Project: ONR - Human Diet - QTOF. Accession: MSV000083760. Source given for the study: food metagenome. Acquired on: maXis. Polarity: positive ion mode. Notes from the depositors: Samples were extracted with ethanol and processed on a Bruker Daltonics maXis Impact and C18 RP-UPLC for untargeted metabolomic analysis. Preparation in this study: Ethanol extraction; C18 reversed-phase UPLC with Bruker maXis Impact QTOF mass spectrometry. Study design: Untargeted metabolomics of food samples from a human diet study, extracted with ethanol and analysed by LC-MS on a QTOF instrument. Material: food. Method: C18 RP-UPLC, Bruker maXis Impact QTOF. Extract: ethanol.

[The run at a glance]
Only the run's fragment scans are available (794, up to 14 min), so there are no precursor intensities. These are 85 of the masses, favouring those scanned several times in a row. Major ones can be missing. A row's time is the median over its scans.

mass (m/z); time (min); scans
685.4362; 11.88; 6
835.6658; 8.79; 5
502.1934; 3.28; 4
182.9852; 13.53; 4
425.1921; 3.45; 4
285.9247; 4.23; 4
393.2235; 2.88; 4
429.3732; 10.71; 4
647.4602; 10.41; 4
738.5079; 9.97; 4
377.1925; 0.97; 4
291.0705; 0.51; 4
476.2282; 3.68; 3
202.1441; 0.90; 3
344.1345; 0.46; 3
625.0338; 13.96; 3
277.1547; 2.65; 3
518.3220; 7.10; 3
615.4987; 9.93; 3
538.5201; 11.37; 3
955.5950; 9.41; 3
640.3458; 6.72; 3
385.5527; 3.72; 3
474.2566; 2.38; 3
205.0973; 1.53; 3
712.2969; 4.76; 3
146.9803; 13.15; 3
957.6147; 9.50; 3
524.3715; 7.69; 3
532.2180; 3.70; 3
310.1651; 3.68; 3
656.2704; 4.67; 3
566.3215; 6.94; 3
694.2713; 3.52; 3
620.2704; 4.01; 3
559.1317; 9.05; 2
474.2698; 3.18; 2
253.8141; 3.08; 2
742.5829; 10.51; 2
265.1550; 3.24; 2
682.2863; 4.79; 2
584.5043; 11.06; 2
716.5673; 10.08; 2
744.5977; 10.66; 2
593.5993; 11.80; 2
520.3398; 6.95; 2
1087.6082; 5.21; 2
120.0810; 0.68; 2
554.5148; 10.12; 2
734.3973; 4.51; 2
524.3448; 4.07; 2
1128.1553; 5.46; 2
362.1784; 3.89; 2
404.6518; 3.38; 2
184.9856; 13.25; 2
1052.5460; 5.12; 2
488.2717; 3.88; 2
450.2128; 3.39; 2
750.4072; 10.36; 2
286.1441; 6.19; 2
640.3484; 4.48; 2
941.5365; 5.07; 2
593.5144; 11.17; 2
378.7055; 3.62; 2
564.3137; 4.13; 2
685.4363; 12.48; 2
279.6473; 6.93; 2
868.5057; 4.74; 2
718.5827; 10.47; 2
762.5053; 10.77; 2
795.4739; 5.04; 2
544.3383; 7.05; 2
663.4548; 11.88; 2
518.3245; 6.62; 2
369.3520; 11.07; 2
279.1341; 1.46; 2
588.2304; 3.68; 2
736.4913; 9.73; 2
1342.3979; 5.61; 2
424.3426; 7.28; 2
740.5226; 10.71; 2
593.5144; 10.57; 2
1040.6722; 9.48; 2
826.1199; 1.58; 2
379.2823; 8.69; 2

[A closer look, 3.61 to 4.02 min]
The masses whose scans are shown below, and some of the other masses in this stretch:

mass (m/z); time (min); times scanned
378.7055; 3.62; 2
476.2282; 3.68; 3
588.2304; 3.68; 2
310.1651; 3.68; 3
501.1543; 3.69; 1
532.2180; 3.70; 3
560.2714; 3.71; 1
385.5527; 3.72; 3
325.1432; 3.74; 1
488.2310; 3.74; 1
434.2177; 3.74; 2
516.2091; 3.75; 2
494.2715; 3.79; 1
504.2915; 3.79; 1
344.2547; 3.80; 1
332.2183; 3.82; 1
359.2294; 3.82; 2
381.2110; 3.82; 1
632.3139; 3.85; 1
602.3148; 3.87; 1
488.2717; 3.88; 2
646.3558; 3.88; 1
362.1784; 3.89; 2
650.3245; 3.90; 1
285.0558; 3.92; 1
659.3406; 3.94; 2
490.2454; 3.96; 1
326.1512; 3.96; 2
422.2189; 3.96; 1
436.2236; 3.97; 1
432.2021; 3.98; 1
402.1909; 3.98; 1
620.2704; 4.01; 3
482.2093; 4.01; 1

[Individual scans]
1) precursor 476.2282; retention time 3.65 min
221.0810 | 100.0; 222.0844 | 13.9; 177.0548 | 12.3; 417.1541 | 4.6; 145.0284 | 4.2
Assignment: Tentative composition C25H34NO8+.
Fragment ions: m/z 417.1541 C22H25O8+ (loss of C3H9N) | m/z 221.0810 C12H13O4+ | m/z 177.0548 C10H9O3+ | m/z 145.0284 C9H5O2+

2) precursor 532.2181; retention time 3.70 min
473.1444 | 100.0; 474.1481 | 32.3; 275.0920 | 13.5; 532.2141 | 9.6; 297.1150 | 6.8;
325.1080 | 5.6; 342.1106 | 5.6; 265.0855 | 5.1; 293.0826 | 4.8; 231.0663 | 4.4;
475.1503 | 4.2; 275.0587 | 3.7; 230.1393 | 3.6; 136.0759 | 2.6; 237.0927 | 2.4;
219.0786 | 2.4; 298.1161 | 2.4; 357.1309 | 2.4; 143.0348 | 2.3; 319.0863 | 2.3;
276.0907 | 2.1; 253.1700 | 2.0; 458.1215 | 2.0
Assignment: C27H34NO10+; most likely C27H34NO10 as [M]+. No structure assigned. A better scan would help confirm this.
Fragment ions: m/z 532.2141 C27H34NO10+ (precursor) | m/z 473.1444 C24H25O10+ (loss of C3H9N) | m/z 325.1080 C19H17O5+ | m/z 275.0920 C15H15O5+ | m/z 265.0855 C17H13O3+ | m/z 231.0663 C13H11O4+

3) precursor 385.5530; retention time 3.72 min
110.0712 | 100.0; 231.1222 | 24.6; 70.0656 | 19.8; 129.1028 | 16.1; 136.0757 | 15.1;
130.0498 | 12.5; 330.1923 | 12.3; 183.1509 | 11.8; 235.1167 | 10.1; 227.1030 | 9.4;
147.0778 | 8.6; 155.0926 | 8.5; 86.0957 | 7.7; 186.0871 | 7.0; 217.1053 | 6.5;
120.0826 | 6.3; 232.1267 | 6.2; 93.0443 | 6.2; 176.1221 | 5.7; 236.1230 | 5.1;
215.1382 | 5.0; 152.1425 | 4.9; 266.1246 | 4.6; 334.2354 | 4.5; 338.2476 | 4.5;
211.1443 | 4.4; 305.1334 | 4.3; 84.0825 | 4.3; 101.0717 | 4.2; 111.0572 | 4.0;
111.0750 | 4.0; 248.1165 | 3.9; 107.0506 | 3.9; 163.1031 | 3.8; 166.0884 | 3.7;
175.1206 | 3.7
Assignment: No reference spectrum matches. No confident formula. Small ions: 155.0926 C6H11N4O+, 136.0757 C8H10NO+, 130.0498 C5H8NO3+, 129.1028 C6H13N2O+, 110.0712 C5H8N3+, 93.0443 C5H5N2+, 70.0656 C4H8N+. Often a marker: 136.0757 (tyrosine immonium), 110.0712 (histidine immonium), 70.0656 (proline immonium); isomers are possible.

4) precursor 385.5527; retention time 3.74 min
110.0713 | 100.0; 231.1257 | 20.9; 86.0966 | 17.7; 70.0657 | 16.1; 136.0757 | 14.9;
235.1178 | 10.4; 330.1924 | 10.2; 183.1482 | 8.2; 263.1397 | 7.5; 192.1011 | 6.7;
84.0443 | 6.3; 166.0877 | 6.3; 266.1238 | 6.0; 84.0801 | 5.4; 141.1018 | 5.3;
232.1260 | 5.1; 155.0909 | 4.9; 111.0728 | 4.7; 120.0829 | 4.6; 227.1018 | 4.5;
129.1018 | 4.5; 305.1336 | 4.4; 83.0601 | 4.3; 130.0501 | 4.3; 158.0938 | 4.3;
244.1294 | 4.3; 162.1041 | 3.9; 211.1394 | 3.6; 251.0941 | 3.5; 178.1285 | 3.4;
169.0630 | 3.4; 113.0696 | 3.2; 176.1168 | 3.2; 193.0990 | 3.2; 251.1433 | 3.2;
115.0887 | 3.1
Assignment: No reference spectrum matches. No confident formula. Small ions: 136.0757 C8H10NO+, 110.0713 C5H8N3+, 86.0966 C5H12N+, 84.0443 C4H6NO+, 70.0657 C4H8N+. Often a marker: 110.0713 (histidine immonium), 86.0966 (leucine or isoleucine immonium), 70.0657 (proline immonium); isomers are possible.

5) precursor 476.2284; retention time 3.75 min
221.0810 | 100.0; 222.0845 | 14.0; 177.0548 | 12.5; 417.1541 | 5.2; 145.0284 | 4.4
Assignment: Tentative composition C25H34NO8+.
Fragment ions: m/z 417.1541 C22H25O8+ (loss of C3H9N) | m/z 221.0810 C12H13O4+ | m/z 177.0548 C10H9O3+ | m/z 145.0284 C9H5O2+

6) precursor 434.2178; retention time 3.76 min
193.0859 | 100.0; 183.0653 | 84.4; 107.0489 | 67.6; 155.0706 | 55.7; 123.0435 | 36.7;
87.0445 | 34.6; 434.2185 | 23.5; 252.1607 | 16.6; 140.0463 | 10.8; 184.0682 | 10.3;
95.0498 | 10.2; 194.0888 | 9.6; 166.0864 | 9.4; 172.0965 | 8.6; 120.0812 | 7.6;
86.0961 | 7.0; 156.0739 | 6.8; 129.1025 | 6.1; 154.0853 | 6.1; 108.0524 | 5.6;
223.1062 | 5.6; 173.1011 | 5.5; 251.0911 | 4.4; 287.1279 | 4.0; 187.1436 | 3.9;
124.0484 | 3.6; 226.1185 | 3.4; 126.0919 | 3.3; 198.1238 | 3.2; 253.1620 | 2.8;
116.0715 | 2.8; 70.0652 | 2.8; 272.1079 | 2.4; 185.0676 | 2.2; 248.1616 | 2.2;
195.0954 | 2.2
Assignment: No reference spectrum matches. No confident formula. Small ions: 155.0706 C8H11O3+, 129.1025 C6H13N2O+, 120.0812 C8H10N+, 107.0489 C7H7O+, 95.0498 C6H7O+, 87.0445 C4H7O2+, 86.0961 C5H12N+.

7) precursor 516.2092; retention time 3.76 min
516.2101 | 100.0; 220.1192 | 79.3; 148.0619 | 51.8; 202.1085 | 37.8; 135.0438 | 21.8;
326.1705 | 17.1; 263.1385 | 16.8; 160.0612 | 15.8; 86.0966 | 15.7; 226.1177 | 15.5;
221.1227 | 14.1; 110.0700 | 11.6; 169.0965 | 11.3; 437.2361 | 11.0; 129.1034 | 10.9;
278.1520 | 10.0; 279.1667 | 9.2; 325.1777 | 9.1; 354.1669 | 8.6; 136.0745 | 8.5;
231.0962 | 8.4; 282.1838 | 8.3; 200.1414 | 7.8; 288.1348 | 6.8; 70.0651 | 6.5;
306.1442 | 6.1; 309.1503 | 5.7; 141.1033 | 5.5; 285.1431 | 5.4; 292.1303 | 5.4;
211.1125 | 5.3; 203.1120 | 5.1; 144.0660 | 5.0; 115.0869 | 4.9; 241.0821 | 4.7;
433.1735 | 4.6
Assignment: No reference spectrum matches. No confident formula. Small ions: 148.0619 C6H6N5+, 144.0660 C6H10NO3+, 115.0869 C5H11N2O+, 86.0966 C5H12N+, 70.0651 C4H8N+. Often a marker: 86.0966 (leucine or isoleucine immonium); isomers are possible.

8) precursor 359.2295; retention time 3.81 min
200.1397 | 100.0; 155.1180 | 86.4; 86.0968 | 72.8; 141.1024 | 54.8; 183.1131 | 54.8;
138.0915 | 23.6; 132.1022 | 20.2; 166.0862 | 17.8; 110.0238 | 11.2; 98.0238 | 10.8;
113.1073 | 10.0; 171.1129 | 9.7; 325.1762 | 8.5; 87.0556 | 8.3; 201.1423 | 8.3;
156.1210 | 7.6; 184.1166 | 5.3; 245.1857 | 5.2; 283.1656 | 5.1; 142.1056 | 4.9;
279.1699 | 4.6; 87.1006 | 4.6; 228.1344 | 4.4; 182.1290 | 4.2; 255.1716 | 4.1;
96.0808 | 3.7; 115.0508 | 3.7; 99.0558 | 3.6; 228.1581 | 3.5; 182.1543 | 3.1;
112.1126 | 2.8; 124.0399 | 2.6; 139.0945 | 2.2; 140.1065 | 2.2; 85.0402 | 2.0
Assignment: C16H31N4O5+; most likely C16H30N4O5 as [M+H]+. No structure assigned.
Fragment ions: m/z 283.1656 C14H23N2O4+ (loss of C2H8N2O) | m/z 279.1699 C15H23N2O3+ | m/z 255.1716 C13H23N2O3+ (loss of C3H8N2O2) | m/z 245.1857 C12H25N2O3+ (loss of C4H6N2O2) | m/z 228.1344 C10H18N3O3+ (loss of C6H13NO2) | m/z 200.1397 C9H18N3O2+ (loss of C7H13NO3) | m/z 183.1131 C9H15N2O2+ (loss of C7H16N2O3) | m/z 182.1290 C9H16N3O+ (loss of C7H15NO4) | m/z 171.1129 C8H15N2O2+ (loss of C8H16N2O3) | m/z 166.0862 C9H12NO2+ (loss of C7H19N3O3) | m/z 155.1180 C8H15N2O+ | m/z 141.1024 C7H13N2O+ | m/z 138.0915 C8H12NO+ | m/z 132.1022 C6H14NO2+ | m/z 113.1073 C6H13N2+ | m/z 110.0238 C5H4NO2+ | m/z 98.0238 C4H4NO2+ | m/z 87.0556 C3H7N2O+ | m/z 86.0968 C5H12N+

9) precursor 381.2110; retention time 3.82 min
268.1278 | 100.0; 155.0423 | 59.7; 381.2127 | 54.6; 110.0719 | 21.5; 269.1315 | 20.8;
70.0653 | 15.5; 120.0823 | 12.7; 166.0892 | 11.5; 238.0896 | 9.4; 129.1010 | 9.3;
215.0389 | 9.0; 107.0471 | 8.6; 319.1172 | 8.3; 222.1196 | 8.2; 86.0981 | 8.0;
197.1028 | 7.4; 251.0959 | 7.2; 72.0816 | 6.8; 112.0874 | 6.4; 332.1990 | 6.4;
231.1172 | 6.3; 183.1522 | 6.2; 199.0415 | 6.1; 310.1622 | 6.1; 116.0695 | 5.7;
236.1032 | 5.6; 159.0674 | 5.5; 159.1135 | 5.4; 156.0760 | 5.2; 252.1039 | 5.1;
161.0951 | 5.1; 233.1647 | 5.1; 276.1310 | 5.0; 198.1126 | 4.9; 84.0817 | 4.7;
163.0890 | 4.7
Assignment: Comes out with scan 8, and the two masses fit one molecule, C16H30N4O5, as [M+H]+ there and [M+Na]+ here. That would make the ion C16H30N4NaO5+.
Fragment ions: m/z 381.2127 C16H30N4NaO5+ (precursor) | m/z 310.1622 C14H25NNaO5+ (loss of C2H5N3) | m/z 268.1278 C10H19N3NaO4+ (loss of C6H11NO) | m/z 233.1647 C14H21N2O+ | m/z 215.0389 C4H8N4NaO5+ (loss of C12H22) | m/z 198.1126 C10H16NO3+ (loss of C6H14N3NaO2) | m/z 159.1135 C7H15N2O2+ | m/z 159.0674 C8H7N4+ | m/z 155.0423 C4H8N2NaO3+ | m/z 112.0874 C5H10N3+ | m/z 110.0719 C5H8N3+ | m/z 107.0471 C5H8NaO+ | m/z 84.0817 C5H10N+ | m/z 72.0816 C4H10N+ | m/z 70.0653 C4H8N+

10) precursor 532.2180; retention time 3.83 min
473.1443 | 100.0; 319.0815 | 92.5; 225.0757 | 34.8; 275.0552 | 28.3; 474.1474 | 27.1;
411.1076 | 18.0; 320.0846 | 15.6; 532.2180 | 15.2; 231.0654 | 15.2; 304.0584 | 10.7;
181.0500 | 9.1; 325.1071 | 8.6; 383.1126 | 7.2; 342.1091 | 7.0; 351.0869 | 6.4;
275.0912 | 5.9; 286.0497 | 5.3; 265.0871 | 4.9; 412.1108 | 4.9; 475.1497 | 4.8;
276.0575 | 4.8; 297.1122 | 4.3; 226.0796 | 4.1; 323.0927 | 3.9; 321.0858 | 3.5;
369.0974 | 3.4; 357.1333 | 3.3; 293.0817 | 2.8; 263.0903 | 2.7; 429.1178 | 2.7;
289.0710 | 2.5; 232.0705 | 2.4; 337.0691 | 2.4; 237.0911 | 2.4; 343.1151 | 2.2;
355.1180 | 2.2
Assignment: C27H34NO10+; most likely C27H34NO10 as [M]+. No structure assigned.
Fragment ions: m/z 532.2180 C27H34NO10+ (precursor) | m/z 473.1443 C24H25O10+ (loss of C3H9N) | m/z 383.1126 C21H19O7+ (loss of C6H15NO3) | m/z 325.1071 C19H17O5+ | m/z 319.0815 C16H15O7+ | m/z 304.0584 C15H12O7+• | m/z 297.1122 C18H17O4+ | m/z 275.0912 C15H15O5+ | m/z 275.0552 C14H11O6+ | m/z 265.0871 C17H13O3+ | m/z 231.0654 C13H11O4+ | m/z 225.0757 C11H13O5+ | m/z 181.0500 C9H9O4+
Ranked candidates for C27H34NO10 [M]+: COc1cc(C2c3c(cc(OC)c(O)c3OC)C=C(C(=O)O)C2C(=O)OCC[N+](C)(C)C)cc(OC)c1O (in silico) 0.12 | something else 0.88

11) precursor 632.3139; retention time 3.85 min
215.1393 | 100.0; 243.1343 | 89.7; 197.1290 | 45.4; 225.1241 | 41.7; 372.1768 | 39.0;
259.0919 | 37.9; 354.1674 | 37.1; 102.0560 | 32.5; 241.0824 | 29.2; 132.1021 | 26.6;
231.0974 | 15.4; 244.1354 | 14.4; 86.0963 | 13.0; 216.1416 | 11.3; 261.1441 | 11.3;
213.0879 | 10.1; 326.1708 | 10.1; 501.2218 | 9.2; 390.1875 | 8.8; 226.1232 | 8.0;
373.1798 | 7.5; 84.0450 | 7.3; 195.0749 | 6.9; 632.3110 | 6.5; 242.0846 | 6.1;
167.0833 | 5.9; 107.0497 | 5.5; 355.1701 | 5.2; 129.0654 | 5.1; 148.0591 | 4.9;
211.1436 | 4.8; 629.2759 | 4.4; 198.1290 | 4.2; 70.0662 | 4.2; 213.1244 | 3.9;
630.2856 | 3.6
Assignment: C27H46N5O12+; most likely C27H45N5O12 as [M+H]+. No structure assigned.
Fragment ions: m/z 632.3110 C27H46N5O12+ (precursor) | m/z 390.1875 C16H28N3O8+ | m/z 372.1768 C16H26N3O7+ | m/z 354.1674 C16H24N3O6+ | m/z 326.1708 C15H24N3O5+ | m/z 261.1441 C11H21N2O5+ | m/z 259.0919 C10H15N2O6+ | m/z 243.1343 C11H19N2O4+ | m/z 241.0824 C10H13N2O5+ | m/z 231.0974 C9H15N2O5+ | m/z 226.1232 C15H16NO+ | m/z 225.1241 C11H17N2O3+ | m/z 215.1393 C10H19N2O3+ | m/z 213.0879 C9H13N2O4+ | m/z 211.1436 C11H19N2O2+ | m/z 197.1290 C10H17N2O2+ | m/z 132.1021 C6H14NO2+ | m/z 129.0654 C5H9N2O2+ | m/z 107.0497 C7H7O+ | m/z 102.0560 C4H8NO2+ | m/z 86.0963 C5H12N+ | m/z 84.0450 C4H6NO+

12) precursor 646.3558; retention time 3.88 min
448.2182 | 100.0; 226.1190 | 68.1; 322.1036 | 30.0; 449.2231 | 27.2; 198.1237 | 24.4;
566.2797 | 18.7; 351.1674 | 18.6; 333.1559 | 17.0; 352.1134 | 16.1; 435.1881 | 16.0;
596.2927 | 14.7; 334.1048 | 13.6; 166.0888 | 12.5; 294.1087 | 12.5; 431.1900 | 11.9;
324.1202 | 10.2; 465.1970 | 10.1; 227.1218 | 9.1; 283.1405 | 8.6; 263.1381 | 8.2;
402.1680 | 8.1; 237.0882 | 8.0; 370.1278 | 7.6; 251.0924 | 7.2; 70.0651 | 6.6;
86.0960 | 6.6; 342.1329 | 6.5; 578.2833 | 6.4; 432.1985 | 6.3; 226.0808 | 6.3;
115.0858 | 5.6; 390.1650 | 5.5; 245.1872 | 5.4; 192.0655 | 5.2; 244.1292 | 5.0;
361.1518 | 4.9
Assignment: Tentative composition C31H48N7O8+.
Fragment ions: m/z 448.2182 C21H30N5O6+ (loss of C10H18N2O2) | m/z 435.1881 C20H27N4O7+ | m/z 432.1985 C19H26N7O5+ | m/z 431.1900 C16H27N6O8+ | m/z 361.1518 C17H21N4O5+ | m/z 351.1674 C16H23N4O5+ | m/z 322.1036 C14H16N3O6+ | m/z 294.1087 C13H16N3O5+ | m/z 283.1405 C12H19N4O4+ | m/z 245.1872 C12H25N2O3+ | m/z 244.1292 C10H18N3O4+ | m/z 226.1190 C10H16N3O3+ | m/z 198.1237 C9H16N3O2+ | m/z 192.0655 C10H10NO3+ | m/z 86.0960 C5H12N+ | m/z 70.0651 C4H8N+

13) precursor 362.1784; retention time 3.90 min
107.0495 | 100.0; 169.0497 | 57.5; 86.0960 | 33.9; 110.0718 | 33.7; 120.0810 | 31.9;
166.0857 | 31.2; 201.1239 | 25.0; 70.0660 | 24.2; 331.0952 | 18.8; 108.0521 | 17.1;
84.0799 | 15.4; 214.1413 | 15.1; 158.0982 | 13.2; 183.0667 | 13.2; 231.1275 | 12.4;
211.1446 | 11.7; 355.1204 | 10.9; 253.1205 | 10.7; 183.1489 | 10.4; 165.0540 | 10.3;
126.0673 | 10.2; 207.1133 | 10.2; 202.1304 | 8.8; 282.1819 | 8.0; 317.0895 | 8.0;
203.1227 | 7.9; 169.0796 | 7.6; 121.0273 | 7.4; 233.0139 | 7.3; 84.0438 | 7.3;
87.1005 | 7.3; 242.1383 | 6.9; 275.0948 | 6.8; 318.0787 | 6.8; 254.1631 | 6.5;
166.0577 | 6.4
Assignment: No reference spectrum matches. No confident formula. Small ions: 120.0810 C8H10N+, 110.0718 C5H8N3+, 107.0495 C7H7O+, 86.0960 C5H12N+. Often a marker: 120.0810 (phenylalanine immonium), 110.0718 (histidine immonium), 86.0960 (leucine or isoleucine immonium); isomers are possible.

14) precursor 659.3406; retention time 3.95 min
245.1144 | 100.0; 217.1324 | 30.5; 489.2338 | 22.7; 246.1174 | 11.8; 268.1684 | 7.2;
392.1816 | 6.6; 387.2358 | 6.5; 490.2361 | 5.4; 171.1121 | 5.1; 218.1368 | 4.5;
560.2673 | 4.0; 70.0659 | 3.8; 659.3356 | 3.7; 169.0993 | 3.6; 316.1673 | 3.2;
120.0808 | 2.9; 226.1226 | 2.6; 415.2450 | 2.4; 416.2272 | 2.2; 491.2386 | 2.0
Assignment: [M+H]+ of C32H46N6O9; probably CC(NC(=O)C(N)C(C)C)C(=O)N1CCCC1C(=O)NC(Cc1ccccc1)C(=O)N1CCCC1C(=O)NC(CCC(=O)O)C(=O)O or a near isomer. Class: Carboxylic acids and derivatives.
Fragment ions: m/z 659.3356 C32H47N6O9+ (precursor) | m/z 489.2338 C24H33N4O7+ (loss of C8H14N2O2) | m/z 392.1816 C19H26N3O6+ | m/z 387.2358 C16H31N6O5+ | m/z 217.1324 C11H15N5+•

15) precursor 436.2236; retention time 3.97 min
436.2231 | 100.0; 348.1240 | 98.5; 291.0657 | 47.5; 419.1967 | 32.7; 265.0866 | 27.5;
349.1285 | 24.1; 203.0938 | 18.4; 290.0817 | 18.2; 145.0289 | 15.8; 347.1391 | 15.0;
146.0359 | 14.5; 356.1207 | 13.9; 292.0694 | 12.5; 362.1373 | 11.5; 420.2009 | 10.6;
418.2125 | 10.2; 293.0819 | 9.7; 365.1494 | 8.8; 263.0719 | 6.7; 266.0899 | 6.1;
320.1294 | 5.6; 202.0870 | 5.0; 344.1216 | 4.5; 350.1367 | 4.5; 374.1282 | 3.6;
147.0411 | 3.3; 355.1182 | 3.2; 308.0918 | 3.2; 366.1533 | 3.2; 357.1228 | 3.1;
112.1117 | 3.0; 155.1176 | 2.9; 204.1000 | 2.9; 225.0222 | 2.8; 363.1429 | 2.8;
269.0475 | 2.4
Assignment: C25H30N3O4+; most likely C25H29N3O4 as [M+H]+. No structure assigned.
Fragment ions: m/z 436.2231 C25H30N3O4+ (precursor) | m/z 419.1967 C25H27N2O4+ (loss of NH3) | m/z 418.2125 C25H28N3O3+ (loss of H2O) | m/z 365.1494 C21H21N2O4+ (loss of C4H9N) | m/z 348.1240 C21H18NO4+ (loss of C4H12N2) | m/z 347.1391 C21H19N2O3+ (loss of C4H11NO) | m/z 320.1294 C20H18NO3+ (loss of C5H12N2O) | m/z 293.0819 C18H13O4+ (loss of C7H17N3) | m/z 291.0657 C18H11O4+ (loss of C7H19N3) | m/z 290.0817 C18H12NO3+ (loss of C7H18N2O) | m/z 265.0866 C17H13O3+ (loss of C8H17N3O) | m/z 203.0938 C12H13NO2+• | m/z 202.0870 C12H12NO2+ | m/z 146.0359 C7H4N3O+ | m/z 145.0289 C9H5O2+
Ranked candidates for C25H29N3O4 [M+H]+: Cadabicine, O=C1C=Cc2ccc(O)c(c2)Oc2ccc(cc2)C=CC(=O)NCCCNCCCCN1 0.28 | O=C1C=Cc2ccc(cc2)Oc2cc(ccc2O)C=CC(=O)NCCCNCCCCN1 (in silico) 0.08 | something else 0.64

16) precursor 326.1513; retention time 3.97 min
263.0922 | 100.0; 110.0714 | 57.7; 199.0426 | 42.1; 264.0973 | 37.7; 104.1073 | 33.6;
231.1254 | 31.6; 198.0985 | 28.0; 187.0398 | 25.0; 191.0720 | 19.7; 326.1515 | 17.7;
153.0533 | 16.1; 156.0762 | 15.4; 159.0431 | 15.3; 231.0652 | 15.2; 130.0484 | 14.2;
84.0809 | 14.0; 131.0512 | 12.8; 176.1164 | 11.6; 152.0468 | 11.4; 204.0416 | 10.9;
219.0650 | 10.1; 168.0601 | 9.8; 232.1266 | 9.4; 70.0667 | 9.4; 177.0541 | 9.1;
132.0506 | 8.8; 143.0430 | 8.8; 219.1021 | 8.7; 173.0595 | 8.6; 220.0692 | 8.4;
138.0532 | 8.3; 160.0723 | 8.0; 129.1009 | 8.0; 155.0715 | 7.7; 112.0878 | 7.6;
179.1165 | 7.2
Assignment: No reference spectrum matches. No confident formula. Small ions: 110.0714 C5H8N3+, 104.1073 C5H14NO+, 84.0809 C5H10N+. Often a marker: 110.0714 (histidine immonium), 104.1073 (choline); isomers are possible.

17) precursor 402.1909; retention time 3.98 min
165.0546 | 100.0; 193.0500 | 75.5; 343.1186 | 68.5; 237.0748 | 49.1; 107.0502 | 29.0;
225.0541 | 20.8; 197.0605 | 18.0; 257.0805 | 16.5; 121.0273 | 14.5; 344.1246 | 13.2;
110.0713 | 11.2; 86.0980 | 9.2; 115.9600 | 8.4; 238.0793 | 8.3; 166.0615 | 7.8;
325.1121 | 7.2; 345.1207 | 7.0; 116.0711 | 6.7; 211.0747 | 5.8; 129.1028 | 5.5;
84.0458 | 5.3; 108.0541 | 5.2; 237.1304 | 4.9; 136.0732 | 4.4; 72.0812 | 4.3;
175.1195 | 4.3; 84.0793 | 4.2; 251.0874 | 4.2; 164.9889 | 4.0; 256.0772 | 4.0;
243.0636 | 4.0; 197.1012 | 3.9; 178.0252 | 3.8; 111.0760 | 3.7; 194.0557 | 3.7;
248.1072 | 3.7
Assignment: Tentative composition C22H28NO6+.
Fragment ions: m/z 343.1186 C19H19O6+ (loss of C3H9N) | m/z 257.0805 C15H13O4+ (loss of C7H15NO2) | m/z 225.0541 C14H9O3+ (loss of C8H19NO3) | m/z 211.0747 C14H11O2+ (loss of C8H17NO4) | m/z 197.0605 C13H9O2+ | m/z 193.0500 C10H9O4+ | m/z 165.0546 C9H9O3+ | m/z 116.0711 C5H10NO2+ | m/z 107.0502 C7H7O+ | m/z 72.0812 C4H10N+

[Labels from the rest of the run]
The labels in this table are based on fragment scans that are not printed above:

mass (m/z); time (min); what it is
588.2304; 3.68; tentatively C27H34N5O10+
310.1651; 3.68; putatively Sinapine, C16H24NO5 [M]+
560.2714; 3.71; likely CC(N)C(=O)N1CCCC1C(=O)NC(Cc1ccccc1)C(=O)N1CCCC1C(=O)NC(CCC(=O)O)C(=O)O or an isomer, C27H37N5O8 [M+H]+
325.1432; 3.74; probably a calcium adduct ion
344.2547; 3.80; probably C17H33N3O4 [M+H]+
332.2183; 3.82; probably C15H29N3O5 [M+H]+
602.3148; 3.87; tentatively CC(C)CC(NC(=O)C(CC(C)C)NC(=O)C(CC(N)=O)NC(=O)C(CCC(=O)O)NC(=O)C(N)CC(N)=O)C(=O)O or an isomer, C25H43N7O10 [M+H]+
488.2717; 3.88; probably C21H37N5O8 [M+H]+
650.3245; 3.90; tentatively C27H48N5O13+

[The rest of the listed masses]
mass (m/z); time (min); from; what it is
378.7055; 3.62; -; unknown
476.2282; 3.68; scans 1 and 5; tentatively C25H34NO8+
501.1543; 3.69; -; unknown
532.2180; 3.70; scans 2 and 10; probably C27H34NO10 [M]+
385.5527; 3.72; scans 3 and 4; unknown
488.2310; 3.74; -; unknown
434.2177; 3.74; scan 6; unknown
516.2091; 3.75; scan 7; unknown
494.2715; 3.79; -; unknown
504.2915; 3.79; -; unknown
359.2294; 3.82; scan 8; probably C16H30N4O5 [M+H]+
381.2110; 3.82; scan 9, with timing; probably [M+Na]+ of the molecule that gives 359.2294 (C16H30N4O5)
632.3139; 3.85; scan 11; probably C27H45N5O12 [M+H]+
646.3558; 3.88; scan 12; tentatively C31H48N7O8+
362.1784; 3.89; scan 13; unknown
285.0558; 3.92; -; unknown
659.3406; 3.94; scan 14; likely CC(NC(=O)C(N)C(C)C)C(=O)N1CCCC1C(=O)NC(Cc1ccccc1)C(=O)N1CCCC1C(=O)NC(CCC(=O)O)C(=O)O or an isomer, C32H46N6O9 [M+H]+
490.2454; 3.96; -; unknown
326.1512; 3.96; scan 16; unknown
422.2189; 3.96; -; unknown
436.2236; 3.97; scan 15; probably C25H29N3O4 [M+H]+
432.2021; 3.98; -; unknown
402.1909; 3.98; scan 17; tentatively C22H28NO6+
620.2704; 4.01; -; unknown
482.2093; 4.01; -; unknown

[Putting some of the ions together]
- At 3.82 min, 2 masses probably come from one molecule, C16H30N4O5: 359.2294 [M+H]+ and 381.2110 [M+Na]+.